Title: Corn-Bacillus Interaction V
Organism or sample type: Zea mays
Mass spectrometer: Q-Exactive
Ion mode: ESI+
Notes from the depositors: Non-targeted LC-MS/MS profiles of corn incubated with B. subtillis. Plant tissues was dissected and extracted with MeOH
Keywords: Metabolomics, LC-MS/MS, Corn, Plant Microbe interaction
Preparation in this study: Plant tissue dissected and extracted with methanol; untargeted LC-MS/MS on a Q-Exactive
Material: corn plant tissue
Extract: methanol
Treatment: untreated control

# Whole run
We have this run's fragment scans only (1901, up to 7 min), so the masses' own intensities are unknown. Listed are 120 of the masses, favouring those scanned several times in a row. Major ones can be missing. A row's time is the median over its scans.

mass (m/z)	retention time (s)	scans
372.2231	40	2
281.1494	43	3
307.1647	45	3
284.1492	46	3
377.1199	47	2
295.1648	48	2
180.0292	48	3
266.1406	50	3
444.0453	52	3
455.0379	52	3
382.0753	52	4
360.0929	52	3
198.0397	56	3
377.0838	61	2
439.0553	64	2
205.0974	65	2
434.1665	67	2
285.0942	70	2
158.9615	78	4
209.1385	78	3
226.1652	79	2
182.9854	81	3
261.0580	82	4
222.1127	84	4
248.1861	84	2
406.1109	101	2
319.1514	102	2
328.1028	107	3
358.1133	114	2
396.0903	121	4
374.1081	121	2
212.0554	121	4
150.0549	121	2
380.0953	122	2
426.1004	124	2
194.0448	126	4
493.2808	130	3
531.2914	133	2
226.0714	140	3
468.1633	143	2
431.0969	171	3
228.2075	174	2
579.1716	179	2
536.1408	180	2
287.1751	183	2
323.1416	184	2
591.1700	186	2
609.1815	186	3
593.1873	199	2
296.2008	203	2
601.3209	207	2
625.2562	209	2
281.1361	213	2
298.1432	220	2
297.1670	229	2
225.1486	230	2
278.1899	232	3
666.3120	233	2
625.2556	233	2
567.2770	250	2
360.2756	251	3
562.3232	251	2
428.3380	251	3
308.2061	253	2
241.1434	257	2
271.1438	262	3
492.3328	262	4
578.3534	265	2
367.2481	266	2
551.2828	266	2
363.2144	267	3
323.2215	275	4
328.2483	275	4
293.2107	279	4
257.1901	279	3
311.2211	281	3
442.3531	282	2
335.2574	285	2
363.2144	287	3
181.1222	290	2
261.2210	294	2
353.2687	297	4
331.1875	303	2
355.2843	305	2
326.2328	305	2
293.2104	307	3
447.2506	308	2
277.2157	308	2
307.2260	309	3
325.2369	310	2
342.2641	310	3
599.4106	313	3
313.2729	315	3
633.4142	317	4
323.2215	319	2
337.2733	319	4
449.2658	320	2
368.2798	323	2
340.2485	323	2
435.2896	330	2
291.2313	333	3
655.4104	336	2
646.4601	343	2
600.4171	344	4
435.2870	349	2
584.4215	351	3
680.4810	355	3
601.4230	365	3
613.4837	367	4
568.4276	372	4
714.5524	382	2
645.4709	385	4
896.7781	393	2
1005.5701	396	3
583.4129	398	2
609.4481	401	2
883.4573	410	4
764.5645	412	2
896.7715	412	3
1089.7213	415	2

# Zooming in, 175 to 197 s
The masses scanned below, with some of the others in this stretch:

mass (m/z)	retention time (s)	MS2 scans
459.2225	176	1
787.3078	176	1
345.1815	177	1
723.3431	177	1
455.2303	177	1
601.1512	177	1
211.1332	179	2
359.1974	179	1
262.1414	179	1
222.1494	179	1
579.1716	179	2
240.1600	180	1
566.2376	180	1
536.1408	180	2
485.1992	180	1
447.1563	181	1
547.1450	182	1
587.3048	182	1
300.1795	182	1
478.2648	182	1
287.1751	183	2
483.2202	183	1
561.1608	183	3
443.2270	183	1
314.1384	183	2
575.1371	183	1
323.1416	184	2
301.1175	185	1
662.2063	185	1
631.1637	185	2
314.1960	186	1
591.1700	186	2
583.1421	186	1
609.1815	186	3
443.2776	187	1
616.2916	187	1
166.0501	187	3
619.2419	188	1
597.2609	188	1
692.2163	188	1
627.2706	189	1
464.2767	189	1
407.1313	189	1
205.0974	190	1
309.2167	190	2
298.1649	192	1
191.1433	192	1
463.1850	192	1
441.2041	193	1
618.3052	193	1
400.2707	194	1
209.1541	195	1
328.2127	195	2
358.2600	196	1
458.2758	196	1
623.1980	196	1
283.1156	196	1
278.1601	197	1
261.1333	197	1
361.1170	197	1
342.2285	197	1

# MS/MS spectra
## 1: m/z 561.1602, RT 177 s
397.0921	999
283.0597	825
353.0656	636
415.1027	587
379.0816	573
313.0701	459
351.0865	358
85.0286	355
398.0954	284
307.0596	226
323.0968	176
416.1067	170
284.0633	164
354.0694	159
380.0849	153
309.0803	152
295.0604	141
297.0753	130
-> [M+H]+ of C27H28O13: cassiaoccidentalin A, CC1OC(c2c(O)cc3oc(-c4ccc(O)cc4)cc(=O)c3c2O)C(OC2OC(C)C(O)C(O)C2O)C(=O)C1O, or an isomer much like it. Estimated probability 0.92.
Peaks: m/z 415.1027 C21H19O9+ (loss of C6H10O4); m/z 397.0921 C21H17O8+ (loss of C6H12O5); m/z 379.0816 C21H15O7+ (loss of C6H14O6); m/z 353.0656 C19H13O7+; m/z 351.0865 C20H15O6+; m/z 323.0968 C12H19O10+; m/z 313.0701 C17H13O6+; m/z 309.0803 C11H17O10+; m/z 307.0596 C18H11O5+; m/z 297.0753 C17H13O5+; m/z 295.0604 C17H11O5+; m/z 283.0597 C16H11O5+; m/z 85.0286 C4H5O2+
Candidates for C27H28O13 [M+H]+, with the chance of each: cassiaoccidentalin A, CC1OC(c2c(O)cc3oc(-c4ccc(O)cc4)cc(=O)c3c2O)C(OC2OC(C)C(O)C(O)C2O)C(=O)C1O (17%); CC1OC(c2c(O)cc(O)c3c(=O)cc(-c4ccc(O)cc4)oc23)C(OC2OC(C)C(O)C(O)C2O)C(=O)C1O (4%); not listed (79%)

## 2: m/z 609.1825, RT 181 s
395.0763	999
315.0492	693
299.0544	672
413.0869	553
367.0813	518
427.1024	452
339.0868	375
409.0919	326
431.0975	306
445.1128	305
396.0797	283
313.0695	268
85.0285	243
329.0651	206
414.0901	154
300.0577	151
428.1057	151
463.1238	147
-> The ion is C28H33O15+. Estimated probability 0.99.
Peaks: m/z 463.1238 C22H23O11+ (loss of C6H10O4); m/z 445.1128 C22H21O10+ (loss of C6H12O5); m/z 431.0975 C21H19O10+ (loss of C7H14O5); m/z 427.1024 C22H19O9+ (loss of C6H14O6); m/z 413.0869 C21H17O9+ (loss of C7H16O6); m/z 367.0813 C20H15O7+; m/z 339.0868 C19H15O6+; m/z 329.0651 C17H13O7+; m/z 315.0492 C16H11O7+; m/z 313.0695 C17H13O6+; m/z 299.0544 C16H11O6+; m/z 85.0285 C4H5O2+

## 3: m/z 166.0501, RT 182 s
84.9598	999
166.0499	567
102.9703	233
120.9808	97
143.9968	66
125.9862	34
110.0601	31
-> Likely calcium adduct ion: CaC2H12N3O3+. Estimated probability 0.59.

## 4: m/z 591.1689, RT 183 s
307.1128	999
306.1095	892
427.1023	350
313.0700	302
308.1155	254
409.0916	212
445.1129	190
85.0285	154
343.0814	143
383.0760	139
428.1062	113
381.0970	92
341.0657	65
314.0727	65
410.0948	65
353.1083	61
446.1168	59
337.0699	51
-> Ion C28H31O14+, likely [M+H]+ of C28H30O14; structure open. Estimated probability 0.98.
Peaks: m/z 445.1129 C22H21O10+ (loss of C6H10O4); m/z 427.1023 C22H19O9+ (loss of C6H12O5); m/z 409.0916 C22H17O8+ (loss of C6H14O6); m/z 383.0760 C20H15O8+; m/z 381.0970 C21H17O7+; m/z 353.1083 C13H21O11+; m/z 343.0814 C18H15O7+; m/z 341.0657 C18H13O7+; m/z 337.0699 C19H13O6+; m/z 313.0700 C17H13O6+; m/z 307.1128 C23H15O+; m/z 306.1095 C16H18O6+•; m/z 85.0285 C4H5O2+

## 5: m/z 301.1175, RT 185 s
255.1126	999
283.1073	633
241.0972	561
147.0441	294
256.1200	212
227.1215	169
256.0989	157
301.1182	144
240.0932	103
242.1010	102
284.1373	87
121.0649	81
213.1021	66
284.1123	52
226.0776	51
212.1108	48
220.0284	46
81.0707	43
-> The ion is C16H17N2O4+. Estimated probability 1.00.
Peaks: m/z 301.1182 C16H17N2O4+ precursor; m/z 283.1073 C16H15N2O3+ (loss of H2O); m/z 256.1200 C15H16N2O2+•; m/z 255.1126 C15H15N2O2+ (loss of CH2O2); m/z 241.0972 C14H13N2O2+ (loss of C2H4O2); m/z 213.1021 C13H13N2O+ (loss of C3H4O3); m/z 147.0441 C9H7O2+ (loss of C7H10N2O2); m/z 121.0649 C8H9O+ (loss of C8H8N2O3); m/z 81.0707 C6H9+
Candidates for C16H16N2O4 [M+H]+, with the chance of each: C=CC1=C(C)C(=CC2=NC(=O)C(CCC(=O)O)=C2C)NC1=O (8%); C=CC1=C(C)C(=O)NC1=CC1=C(C)C(=CCC(=O)O)C(=O)N1 (in silico) (6%); CCc1cc(=O)n(C)c2c1C(=O)C1=C(NC(O)C=C1C)C2=O (3%); not listed (83%)

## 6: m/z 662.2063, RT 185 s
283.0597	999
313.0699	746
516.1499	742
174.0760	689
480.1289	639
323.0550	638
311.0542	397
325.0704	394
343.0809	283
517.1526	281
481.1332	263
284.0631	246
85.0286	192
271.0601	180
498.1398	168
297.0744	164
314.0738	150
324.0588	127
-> Ion C31H36NO15+, likely [M+H]+ of C31H35NO15; structure open. Estimated probability 0.88.
Peaks: m/z 516.1499 C25H26NO11+ (loss of C6H10O4); m/z 498.1398 C25H24NO10+ (loss of C6H12O5); m/z 480.1289 C25H22NO9+ (loss of C6H14O6); m/z 343.0809 C18H15O7+; m/z 325.0704 C18H13O6+; m/z 323.0550 C18H11O6+; m/z 313.0699 C17H13O6+; m/z 311.0542 C17H11O6+; m/z 297.0744 C17H13O5+; m/z 283.0597 C16H11O5+; m/z 271.0601 C15H11O5+; m/z 174.0760 C7H12NO4+; m/z 85.0286 C4H5O2+

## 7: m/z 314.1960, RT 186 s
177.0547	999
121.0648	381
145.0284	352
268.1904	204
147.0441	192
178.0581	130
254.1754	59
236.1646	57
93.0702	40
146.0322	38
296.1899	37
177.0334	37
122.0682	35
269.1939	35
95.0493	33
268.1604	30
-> Ion formula probably C16H28NO5+. This scan alone may not settle the call. Estimated probability 0.75.
Peaks: m/z 268.1904 C15H26NO3+ (loss of CH2O2); m/z 254.1754 C14H24NO3+ (loss of C2H4O2); m/z 236.1646 C14H22NO2+ (loss of C2H6O3); m/z 147.0441 C9H7O2+; m/z 145.0284 C9H5O2+; m/z 121.0648 C8H9O+ (loss of C8H19NO4)

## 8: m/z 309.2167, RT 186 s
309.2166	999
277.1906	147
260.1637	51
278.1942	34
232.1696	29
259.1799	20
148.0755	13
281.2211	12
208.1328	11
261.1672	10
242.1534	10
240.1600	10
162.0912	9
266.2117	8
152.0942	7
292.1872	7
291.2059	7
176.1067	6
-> Ion formula probably C17H29N2O3+. This scan alone may not settle the call. Estimated probability 0.70.
Peaks: m/z 309.2166 C17H29N2O3+ precursor; m/z 291.2059 C17H27N2O2+ (loss of H2O); m/z 281.2211 C16H29N2O2+ (loss of CO); m/z 277.1906 C16H25N2O2+ (loss of CH4O); m/z 266.2117 C16H28NO2+ (loss of HNCO); m/z 260.1637 C16H22NO2+; m/z 259.1799 C16H23N2O+; m/z 242.1534 C16H20NO+; m/z 240.1600 C13H22NO3+ (loss of C4H7N); m/z 232.1696 C15H22NO+ (loss of C2H7NO2); m/z 208.1328 C12H18NO2+ (loss of C5H11NO); m/z 176.1067 C11H14NO+ (loss of C6H15NO2); m/z 162.0912 C10H12NO+ (loss of C7H17NO2); m/z 148.0755 C9H10NO+ (loss of C8H19NO2)

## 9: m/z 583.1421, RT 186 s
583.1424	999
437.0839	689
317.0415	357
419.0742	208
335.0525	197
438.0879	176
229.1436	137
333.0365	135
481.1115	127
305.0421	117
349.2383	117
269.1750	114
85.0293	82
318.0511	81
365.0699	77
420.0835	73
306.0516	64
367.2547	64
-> Elutes with scan 1, and the two masses fit one molecule, C27H28O13, as [M+H]+ there and [M+Na]+ here. That would make the ion C27H28NaO13+.
Peaks: m/z 583.1424 C27H28NaO13+ precursor; m/z 437.0839 C21H18NaO9+ (loss of C6H10O4); m/z 420.0835 C21H17NaO8+•; m/z 419.0742 C21H16NaO8+ (loss of C6H12O5); m/z 335.0525 C17H12NaO6+; m/z 333.0365 C17H10NaO6+; m/z 317.0415 C17H10NaO5+; m/z 305.0421 C16H10NaO5+; m/z 229.1436 C12H21O4+; m/z 85.0293 C4H5O2+
Candidates for C27H28O13 [M+Na]+, with the chance of each: Apimaysin, CC1OC(c2c(O)cc3oc(-c4ccc(O)cc4)cc(=O)c3c2O)C(OC2OC(C)C(O)C(O)C2O)C(O)C1=O (7%); CC1OC(c2c(O)cc(O)c3c(=O)cc(-c4ccc(O)cc4)oc23)C(OC2OC(C)C(O)C(O)C2O)C(O)C1=O (in silico) (3%); not listed (90%)

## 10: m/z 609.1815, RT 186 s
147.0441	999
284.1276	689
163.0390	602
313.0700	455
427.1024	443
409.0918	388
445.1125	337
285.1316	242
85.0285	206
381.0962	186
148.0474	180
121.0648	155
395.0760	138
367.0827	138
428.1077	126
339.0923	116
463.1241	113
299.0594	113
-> Tentatively COc1cc(-c2cc(=O)c3c(O)c(C4OC(CO)C(O)C(O)C4OC4OC(C)C(O)C(O)C4O)c(O)cc3o2)ccc1O or a related isomer (C28H32O15, [M+H]+). Estimated probability 0.51. Class: Flavonoids.
Peaks: m/z 463.1241 C22H23O11+ (loss of C6H10O4); m/z 445.1125 C22H21O10+ (loss of C6H12O5); m/z 427.1024 C22H19O9+ (loss of C6H14O6); m/z 381.0962 C21H17O7+; m/z 367.0827 C20H15O7+; m/z 339.0923 C12H19O11+; m/z 313.0700 C17H13O6+; m/z 299.0594 C9H15O11+; m/z 163.0390 C9H7O3+; m/z 147.0441 C9H7O2+; m/z 121.0648 C8H9O+; m/z 85.0285 C4H5O2+

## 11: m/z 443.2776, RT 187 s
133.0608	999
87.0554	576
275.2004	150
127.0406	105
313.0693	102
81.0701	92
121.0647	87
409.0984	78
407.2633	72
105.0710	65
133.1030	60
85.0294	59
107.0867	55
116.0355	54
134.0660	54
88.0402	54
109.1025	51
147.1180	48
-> Small ions: 88.0402 C3H6NO2+, 87.0554 C3H7N2O+, 85.0294 C4H5O2+, 81.0701 C6H9+.

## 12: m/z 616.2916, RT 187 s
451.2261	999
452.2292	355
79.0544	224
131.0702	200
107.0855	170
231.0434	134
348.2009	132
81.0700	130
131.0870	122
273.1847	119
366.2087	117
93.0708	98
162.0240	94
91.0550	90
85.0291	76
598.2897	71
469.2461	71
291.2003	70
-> Small ions: 107.0855 C8H11+, 93.0708 C7H9+, 91.0550 C7H7+, 85.0291 C4H5O2+, 81.0700 C6H9+, 79.0544 C6H7+.

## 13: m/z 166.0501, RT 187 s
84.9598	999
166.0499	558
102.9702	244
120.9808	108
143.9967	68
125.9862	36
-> Likely calcium adduct ion: CaC2H12N3O3+. Estimated probability 0.59.

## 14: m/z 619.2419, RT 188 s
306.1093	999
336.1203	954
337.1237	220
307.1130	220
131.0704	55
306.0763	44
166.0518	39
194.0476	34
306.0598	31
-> Ion formula probably C35H36N2NaO7+. Estimated probability 0.58.
Peaks: m/z 336.1203 C18H19NNaO4+; m/z 306.1093 C17H17NNaO3+; m/z 306.0763 C18H12NO4+; m/z 131.0704 C6H11O3+

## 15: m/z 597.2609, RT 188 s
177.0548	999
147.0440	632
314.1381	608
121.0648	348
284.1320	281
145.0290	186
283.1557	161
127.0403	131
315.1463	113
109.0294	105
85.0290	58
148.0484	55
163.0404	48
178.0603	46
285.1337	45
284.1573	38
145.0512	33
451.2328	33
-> Small ions: 109.0294 C6H5O2+, 85.0290 C4H5O2+.

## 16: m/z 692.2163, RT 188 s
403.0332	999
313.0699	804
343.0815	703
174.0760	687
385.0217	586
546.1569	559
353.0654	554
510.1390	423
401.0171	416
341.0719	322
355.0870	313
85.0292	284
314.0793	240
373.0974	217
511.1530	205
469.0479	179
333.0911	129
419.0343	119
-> Ion C32H38NO16+, likely [M+H]+ of C32H37NO16; structure open. Estimated probability 0.75.
Peaks: m/z 546.1569 C23H30O15+•; m/z 511.1530 C19H29NO15+•; m/z 510.1390 C26H24NO10+ (loss of C6H14O6); m/z 469.0479 C18H15NO14+•; m/z 419.0343 C14H13NO14+•; m/z 403.0332 C11H15O16+; m/z 373.0974 C12H21O13+; m/z 355.0870 C12H19O12+; m/z 353.0654 C19H13O7+; m/z 343.0815 C18H15O7+; m/z 341.0719 C11H17O12+; m/z 333.0911 C24H13O2+; m/z 313.0699 C17H13O6+; m/z 174.0760 C7H12NO4+; m/z 85.0292 C4H5O2+

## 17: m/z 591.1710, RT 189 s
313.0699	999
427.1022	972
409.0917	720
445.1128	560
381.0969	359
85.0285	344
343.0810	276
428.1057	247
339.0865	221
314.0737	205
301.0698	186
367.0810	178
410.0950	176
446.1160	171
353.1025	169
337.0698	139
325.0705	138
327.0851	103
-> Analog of Cassiaoccidentalin A (CC1OC(c2c(O)cc3oc(-c4ccc(O)cc4)cc(=O)c3c2O)C(OC2OC(C)C(O)C(O)C2O)C(=O)C1O); mass difference +30.0106, +CH2O. (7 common, 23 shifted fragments) That gives C28H30O14 ([M+H]+). The link is tentative.
Peaks: m/z 445.1128 C22H21O10+ (loss of C6H10O4); m/z 427.1022 C22H19O9+ (loss of C6H12O5); m/z 409.0917 C22H17O8+ (loss of C6H14O6); m/z 381.0969 C21H17O7+; m/z 367.0810 C20H15O7+; m/z 353.1025 C20H17O6+; m/z 343.0810 C18H15O7+; m/z 339.0865 C19H15O6+; m/z 337.0698 C19H13O6+; m/z 327.0851 C18H15O6+; m/z 325.0705 C18H13O6+; m/z 313.0699 C17H13O6+; m/z 301.0698 C16H13O6+; m/z 85.0285 C4H5O2+

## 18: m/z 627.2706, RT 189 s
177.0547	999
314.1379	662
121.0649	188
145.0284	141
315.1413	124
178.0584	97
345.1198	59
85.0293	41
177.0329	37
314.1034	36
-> The ion is C36H39N2O8+. Estimated probability 1.00.
Peaks: m/z 314.1379 C18H20NO4+; m/z 177.0547 C10H9O3+; m/z 145.0284 C9H5O2+; m/z 121.0649 C8H9O+; m/z 85.0293 C4H5O2+

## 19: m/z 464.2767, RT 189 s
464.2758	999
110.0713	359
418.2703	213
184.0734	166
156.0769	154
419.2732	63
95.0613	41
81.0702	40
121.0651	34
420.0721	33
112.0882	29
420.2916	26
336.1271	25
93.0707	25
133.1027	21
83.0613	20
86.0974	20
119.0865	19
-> Precursor loses CH2O2 to 418.2703. Small ions: 121.0651 C8H9O+, 119.0865 C9H11+, 95.0613 C5H7N2+, 93.0707 C7H9+, 86.0974 C5H12N+, 83.0613 C4H7N2+, 81.0702 C6H9+. Formula candidates: C24H38N3O6+ 0.30. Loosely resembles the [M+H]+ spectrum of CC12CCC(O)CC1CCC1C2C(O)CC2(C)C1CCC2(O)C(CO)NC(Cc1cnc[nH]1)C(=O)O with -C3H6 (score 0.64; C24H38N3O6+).

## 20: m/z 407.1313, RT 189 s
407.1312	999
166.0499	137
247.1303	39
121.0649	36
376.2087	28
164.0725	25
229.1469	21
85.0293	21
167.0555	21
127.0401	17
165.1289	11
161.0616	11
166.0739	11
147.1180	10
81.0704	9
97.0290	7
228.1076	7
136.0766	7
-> Ion formula probably C20H23O9+. This scan alone may not settle the call.

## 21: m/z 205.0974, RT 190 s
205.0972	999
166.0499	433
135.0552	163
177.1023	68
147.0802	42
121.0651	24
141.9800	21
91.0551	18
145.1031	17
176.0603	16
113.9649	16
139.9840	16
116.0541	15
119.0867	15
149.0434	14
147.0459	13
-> Ion C11H13N2O2+, likely [M+H]+ of C11H12N2O2; structure open.

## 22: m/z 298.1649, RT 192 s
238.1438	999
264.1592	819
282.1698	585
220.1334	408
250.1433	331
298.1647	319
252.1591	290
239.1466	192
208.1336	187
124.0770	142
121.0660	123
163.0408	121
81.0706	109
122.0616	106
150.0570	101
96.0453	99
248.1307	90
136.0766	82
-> The ion is C15H24NO5+. Estimated probability 0.99.
Peaks: m/z 298.1647 C15H24NO5+ precursor; m/z 252.1591 C14H22NO3+ (loss of CH2O2); m/z 250.1433 C14H20NO3+ (loss of CH4O2); m/z 238.1438 C13H20NO3+ (loss of C2H4O2); m/z 220.1334 C13H18NO2+ (loss of C2H6O3); m/z 208.1336 C12H18NO2+ (loss of C3H6O3); m/z 136.0766 C8H10NO+ (loss of C7H14O4); m/z 96.0453 C5H6NO+; m/z 81.0706 C6H9+

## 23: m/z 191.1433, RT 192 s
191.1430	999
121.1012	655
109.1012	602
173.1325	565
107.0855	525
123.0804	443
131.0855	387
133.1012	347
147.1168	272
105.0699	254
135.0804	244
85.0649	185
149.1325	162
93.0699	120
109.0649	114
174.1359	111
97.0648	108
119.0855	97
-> The ion is C13H19O+. Estimated probability 1.00.
Peaks: m/z 191.1430 C13H19O+ precursor; m/z 173.1325 C13H17+ (loss of H2O); m/z 149.1325 C11H17+ (loss of C2H2O); m/z 147.1168 C11H15+ (loss of C2H4O); m/z 135.0804 C9H11O+ (loss of C4H8); m/z 133.1012 C10H13+ (loss of C3H6O); m/z 131.0855 C10H11+ (loss of C3H8O); m/z 123.0804 C8H11O+ (loss of C5H8); m/z 119.0855 C9H11+ (loss of C4H8O); m/z 109.1012 C8H13+ (loss of C5H6O); m/z 109.0649 C7H9O+ (loss of C6H10); m/z 107.0855 C8H11+ (loss of C5H8O); m/z 105.0699 C8H9+ (loss of C5H10O); m/z 97.0648 C6H9O+ (loss of C7H10); m/z 93.0699 C7H9+ (loss of C6H10O); m/z 85.0649 C5H9O+ (loss of C8H10)

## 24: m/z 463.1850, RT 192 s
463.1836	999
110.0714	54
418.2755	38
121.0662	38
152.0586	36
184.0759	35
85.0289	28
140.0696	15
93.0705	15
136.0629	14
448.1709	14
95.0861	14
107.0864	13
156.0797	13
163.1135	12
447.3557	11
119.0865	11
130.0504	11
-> Small ions: 130.0504 C5H8NO3+, 119.0865 C9H11+, 107.0864 C8H11+, 95.0861 C7H11+, 93.0705 C7H9+, 85.0289 C4H5O2+.

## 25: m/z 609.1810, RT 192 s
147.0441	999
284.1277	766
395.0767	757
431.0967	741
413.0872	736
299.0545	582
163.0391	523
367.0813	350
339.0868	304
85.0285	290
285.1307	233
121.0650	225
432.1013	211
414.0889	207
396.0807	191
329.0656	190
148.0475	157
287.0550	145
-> Ion C28H33O15+, likely [M+H]+ of C28H32O15; structure open. This scan alone may not settle the call. Estimated probability 0.92.
Peaks: m/z 431.0967 C21H19O10+ (loss of C7H14O5); m/z 413.0872 C21H17O9+ (loss of C7H16O6); m/z 367.0813 C20H15O7+; m/z 339.0868 C19H15O6+; m/z 329.0656 C17H13O7+; m/z 299.0545 C16H11O6+; m/z 287.0550 C15H11O6+; m/z 163.0391 C9H7O3+; m/z 147.0441 C9H7O2+; m/z 121.0650 C8H9O+; m/z 85.0285 C4H5O2+

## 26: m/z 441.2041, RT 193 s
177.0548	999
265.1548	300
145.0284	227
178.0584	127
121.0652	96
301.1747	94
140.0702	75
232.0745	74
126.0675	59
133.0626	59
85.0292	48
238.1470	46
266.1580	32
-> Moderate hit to Diferuloyl putrescine, COc1cc(C=CC(=O)NCCCCNC(=O)C=Cc2ccc(O)c(OC)c2)ccc1O; C24H28N2O6 as [M+H]+. The formula is firmer than the structure.
Peaks: m/z 265.1548 C14H21N2O3+ (loss of C10H8O3); m/z 177.0548 C10H9O3+; m/z 145.0284 C9H5O2+

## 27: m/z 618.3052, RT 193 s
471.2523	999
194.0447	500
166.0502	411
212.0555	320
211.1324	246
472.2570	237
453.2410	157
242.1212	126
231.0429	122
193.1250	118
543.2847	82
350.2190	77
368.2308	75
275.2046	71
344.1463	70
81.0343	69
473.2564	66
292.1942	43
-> Ion formula probably C28H48N3O10S+. This scan alone may not settle the call. Estimated probability 0.69.
Peaks: m/z 471.2523 C23H39N2O6S+ (loss of C5H9NO4); m/z 350.2190 C16H32NO7+; m/z 344.1463 C14H22N3O7+; m/z 292.1942 C14H30NO3S+; m/z 275.2046 C15H31O2S+; m/z 242.1212 C12H20NO2S+; m/z 212.0555 C9H10NO5+; m/z 211.1324 C12H19O3+; m/z 194.0447 C9H8NO4+; m/z 193.1250 C9H21O2S+; m/z 166.0502 C8H8NO3+; m/z 81.0343 C5H5O+

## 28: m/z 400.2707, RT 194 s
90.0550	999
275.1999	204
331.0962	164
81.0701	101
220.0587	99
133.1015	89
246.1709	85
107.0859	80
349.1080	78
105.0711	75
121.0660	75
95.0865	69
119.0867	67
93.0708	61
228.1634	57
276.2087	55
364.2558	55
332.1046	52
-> Ion formula probably C21H38NO6+. This scan alone may not settle the call. Estimated probability 0.68.
Peaks: m/z 275.1999 C18H27O2+; m/z 246.1709 C12H24NO4+ (loss of C9H14O2); m/z 133.1015 C10H13+; m/z 107.0859 C8H11+; m/z 95.0865 C7H11+; m/z 93.0708 C7H9+; m/z 90.0550 C3H8NO2+; m/z 81.0701 C6H9+

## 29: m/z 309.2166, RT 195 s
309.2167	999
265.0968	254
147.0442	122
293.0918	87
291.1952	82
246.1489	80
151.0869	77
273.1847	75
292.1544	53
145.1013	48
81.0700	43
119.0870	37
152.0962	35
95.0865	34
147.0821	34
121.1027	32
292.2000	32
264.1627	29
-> Ion formula probably C17H29N2O3+. This scan alone may not settle the call.

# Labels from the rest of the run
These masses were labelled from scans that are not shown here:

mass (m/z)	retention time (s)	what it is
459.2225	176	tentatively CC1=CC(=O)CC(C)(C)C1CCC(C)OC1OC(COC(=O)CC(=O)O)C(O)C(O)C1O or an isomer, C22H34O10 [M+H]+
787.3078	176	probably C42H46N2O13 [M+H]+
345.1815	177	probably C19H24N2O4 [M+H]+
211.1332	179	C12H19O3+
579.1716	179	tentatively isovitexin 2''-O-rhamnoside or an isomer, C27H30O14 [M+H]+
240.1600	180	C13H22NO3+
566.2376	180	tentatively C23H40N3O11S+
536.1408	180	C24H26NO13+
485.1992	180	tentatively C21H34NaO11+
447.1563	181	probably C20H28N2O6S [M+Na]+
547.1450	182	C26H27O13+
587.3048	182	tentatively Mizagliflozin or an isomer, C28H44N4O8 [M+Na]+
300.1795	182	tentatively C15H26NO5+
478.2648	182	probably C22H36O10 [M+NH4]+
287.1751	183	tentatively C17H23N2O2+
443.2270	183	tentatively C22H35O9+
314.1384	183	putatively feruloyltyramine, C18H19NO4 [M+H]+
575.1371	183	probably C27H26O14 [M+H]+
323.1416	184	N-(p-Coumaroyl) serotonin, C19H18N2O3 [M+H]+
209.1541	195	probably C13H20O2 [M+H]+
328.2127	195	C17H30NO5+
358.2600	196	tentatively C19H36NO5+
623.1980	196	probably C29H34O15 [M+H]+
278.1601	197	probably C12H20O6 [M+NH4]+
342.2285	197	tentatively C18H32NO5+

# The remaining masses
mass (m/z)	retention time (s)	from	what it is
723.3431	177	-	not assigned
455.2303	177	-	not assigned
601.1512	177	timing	probably [M+Na]+ of the molecule that gives 579.1716 (tentatively isovitexin 2''-O-rhamnoside or an isomer)
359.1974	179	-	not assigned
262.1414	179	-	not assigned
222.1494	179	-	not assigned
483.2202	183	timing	probably [M+Na]+ of the molecule that gives 478.2648 (C22H36O10)
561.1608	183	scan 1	cassiaoccidentalin A or an isomer, C27H28O13 [M+H]+
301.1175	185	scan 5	C16H17N2O4+
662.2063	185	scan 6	probably C31H35NO15 [M+H]+
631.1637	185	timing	probably [M+Na]+ of the molecule that gives 609.1815 (C28H32O15)
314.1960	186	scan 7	tentatively C16H28NO5+
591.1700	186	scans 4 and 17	probably C28H30O14 [M+H]+
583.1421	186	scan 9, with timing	probably [M+Na]+ of the molecule that gives 561.1608 (cassiaoccidentalin A or an isomer)
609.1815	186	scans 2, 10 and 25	tentatively COc1cc(-c2cc(=O)c3c(O)c(C4OC(CO)C(O)C(O)C4OC4OC(C)C(O)C(O)C4O)c(O)cc3o2)ccc1O or an isomer, C28H32O15 [M+H]+
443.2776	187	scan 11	not assigned
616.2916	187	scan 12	not assigned
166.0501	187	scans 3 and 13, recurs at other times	probably a calcium adduct ion (perhaps background, or a peak's tail)
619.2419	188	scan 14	tentatively C35H36N2NaO7+
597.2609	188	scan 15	not assigned
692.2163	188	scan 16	probably C32H37NO16 [M+H]+
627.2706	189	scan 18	C36H39N2O8+
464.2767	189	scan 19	not assigned
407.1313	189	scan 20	tentatively C20H23O9+
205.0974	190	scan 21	probably C11H12N2O2 [M+H]+
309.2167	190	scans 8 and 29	tentatively C17H29N2O3+
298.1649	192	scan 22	C15H24NO5+
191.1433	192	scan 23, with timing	probably [M+H-H2O]+ of the molecule that gives 209.1541 (C13H20O2)
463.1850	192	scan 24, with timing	probably [M+Na]+ of the molecule that gives 441.2041 (tentatively Diferuloyl putrescine or an isomer)
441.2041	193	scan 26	tentatively Diferuloyl putrescine or an isomer, C24H28N2O6 [M+H]+
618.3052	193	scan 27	tentatively C28H48N3O10S+
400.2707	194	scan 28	tentatively C21H38NO6+
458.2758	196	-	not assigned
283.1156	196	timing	probably [M+Na]+ of the molecule that gives 278.1601 (C12H20O6)
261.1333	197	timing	probably [M+H]+ of the molecule that gives 278.1601 (C12H20O6)
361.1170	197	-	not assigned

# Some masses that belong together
- At 179 s, 2 masses probably come from one molecule, tentatively isovitexin 2''-O-rhamnoside or an isomer (C27H30O14): 579.1716 [M+H]+ and 601.1512 [M+Na]+.
- At 182 s, 2 masses probably come from one molecule, C22H36O10: 478.2648 [M+NH4]+ and 483.2202 [M+Na]+.
- At 183 s, 2 masses probably come from one molecule, cassiaoccidentalin A or an isomer (C27H28O13): 561.1608 [M+H]+ and 583.1421 [M+Na]+.
- At 186 s, 2 masses probably come from one molecule, tentatively COc1cc(-c2cc(=O)c3c(O)c(C4OC(CO)C(O)C(O)C4OC4OC(C)C(O)C(O)C4O)c(O)cc3o2)ccc1O or an isomer (C28H32O15): 609.1815 [M+H]+ and 631.1637 [M+Na]+.
- At 193 s, 2 masses probably come from one molecule, tentatively Diferuloyl putrescine or an isomer (C24H28N2O6): 441.2041 [M+H]+ and 463.1850 [M+Na]+.
- At 195 s, 2 masses probably come from one molecule, C13H20O2: 209.1541 [M+H]+ and 191.1433 [M+H-H2O]+.
- At 197 s, 3 masses probably come from one molecule, C12H20O6: 278.1601 [M+NH4]+, 261.1333 [M+H]+ and 283.1156 [M+Na]+.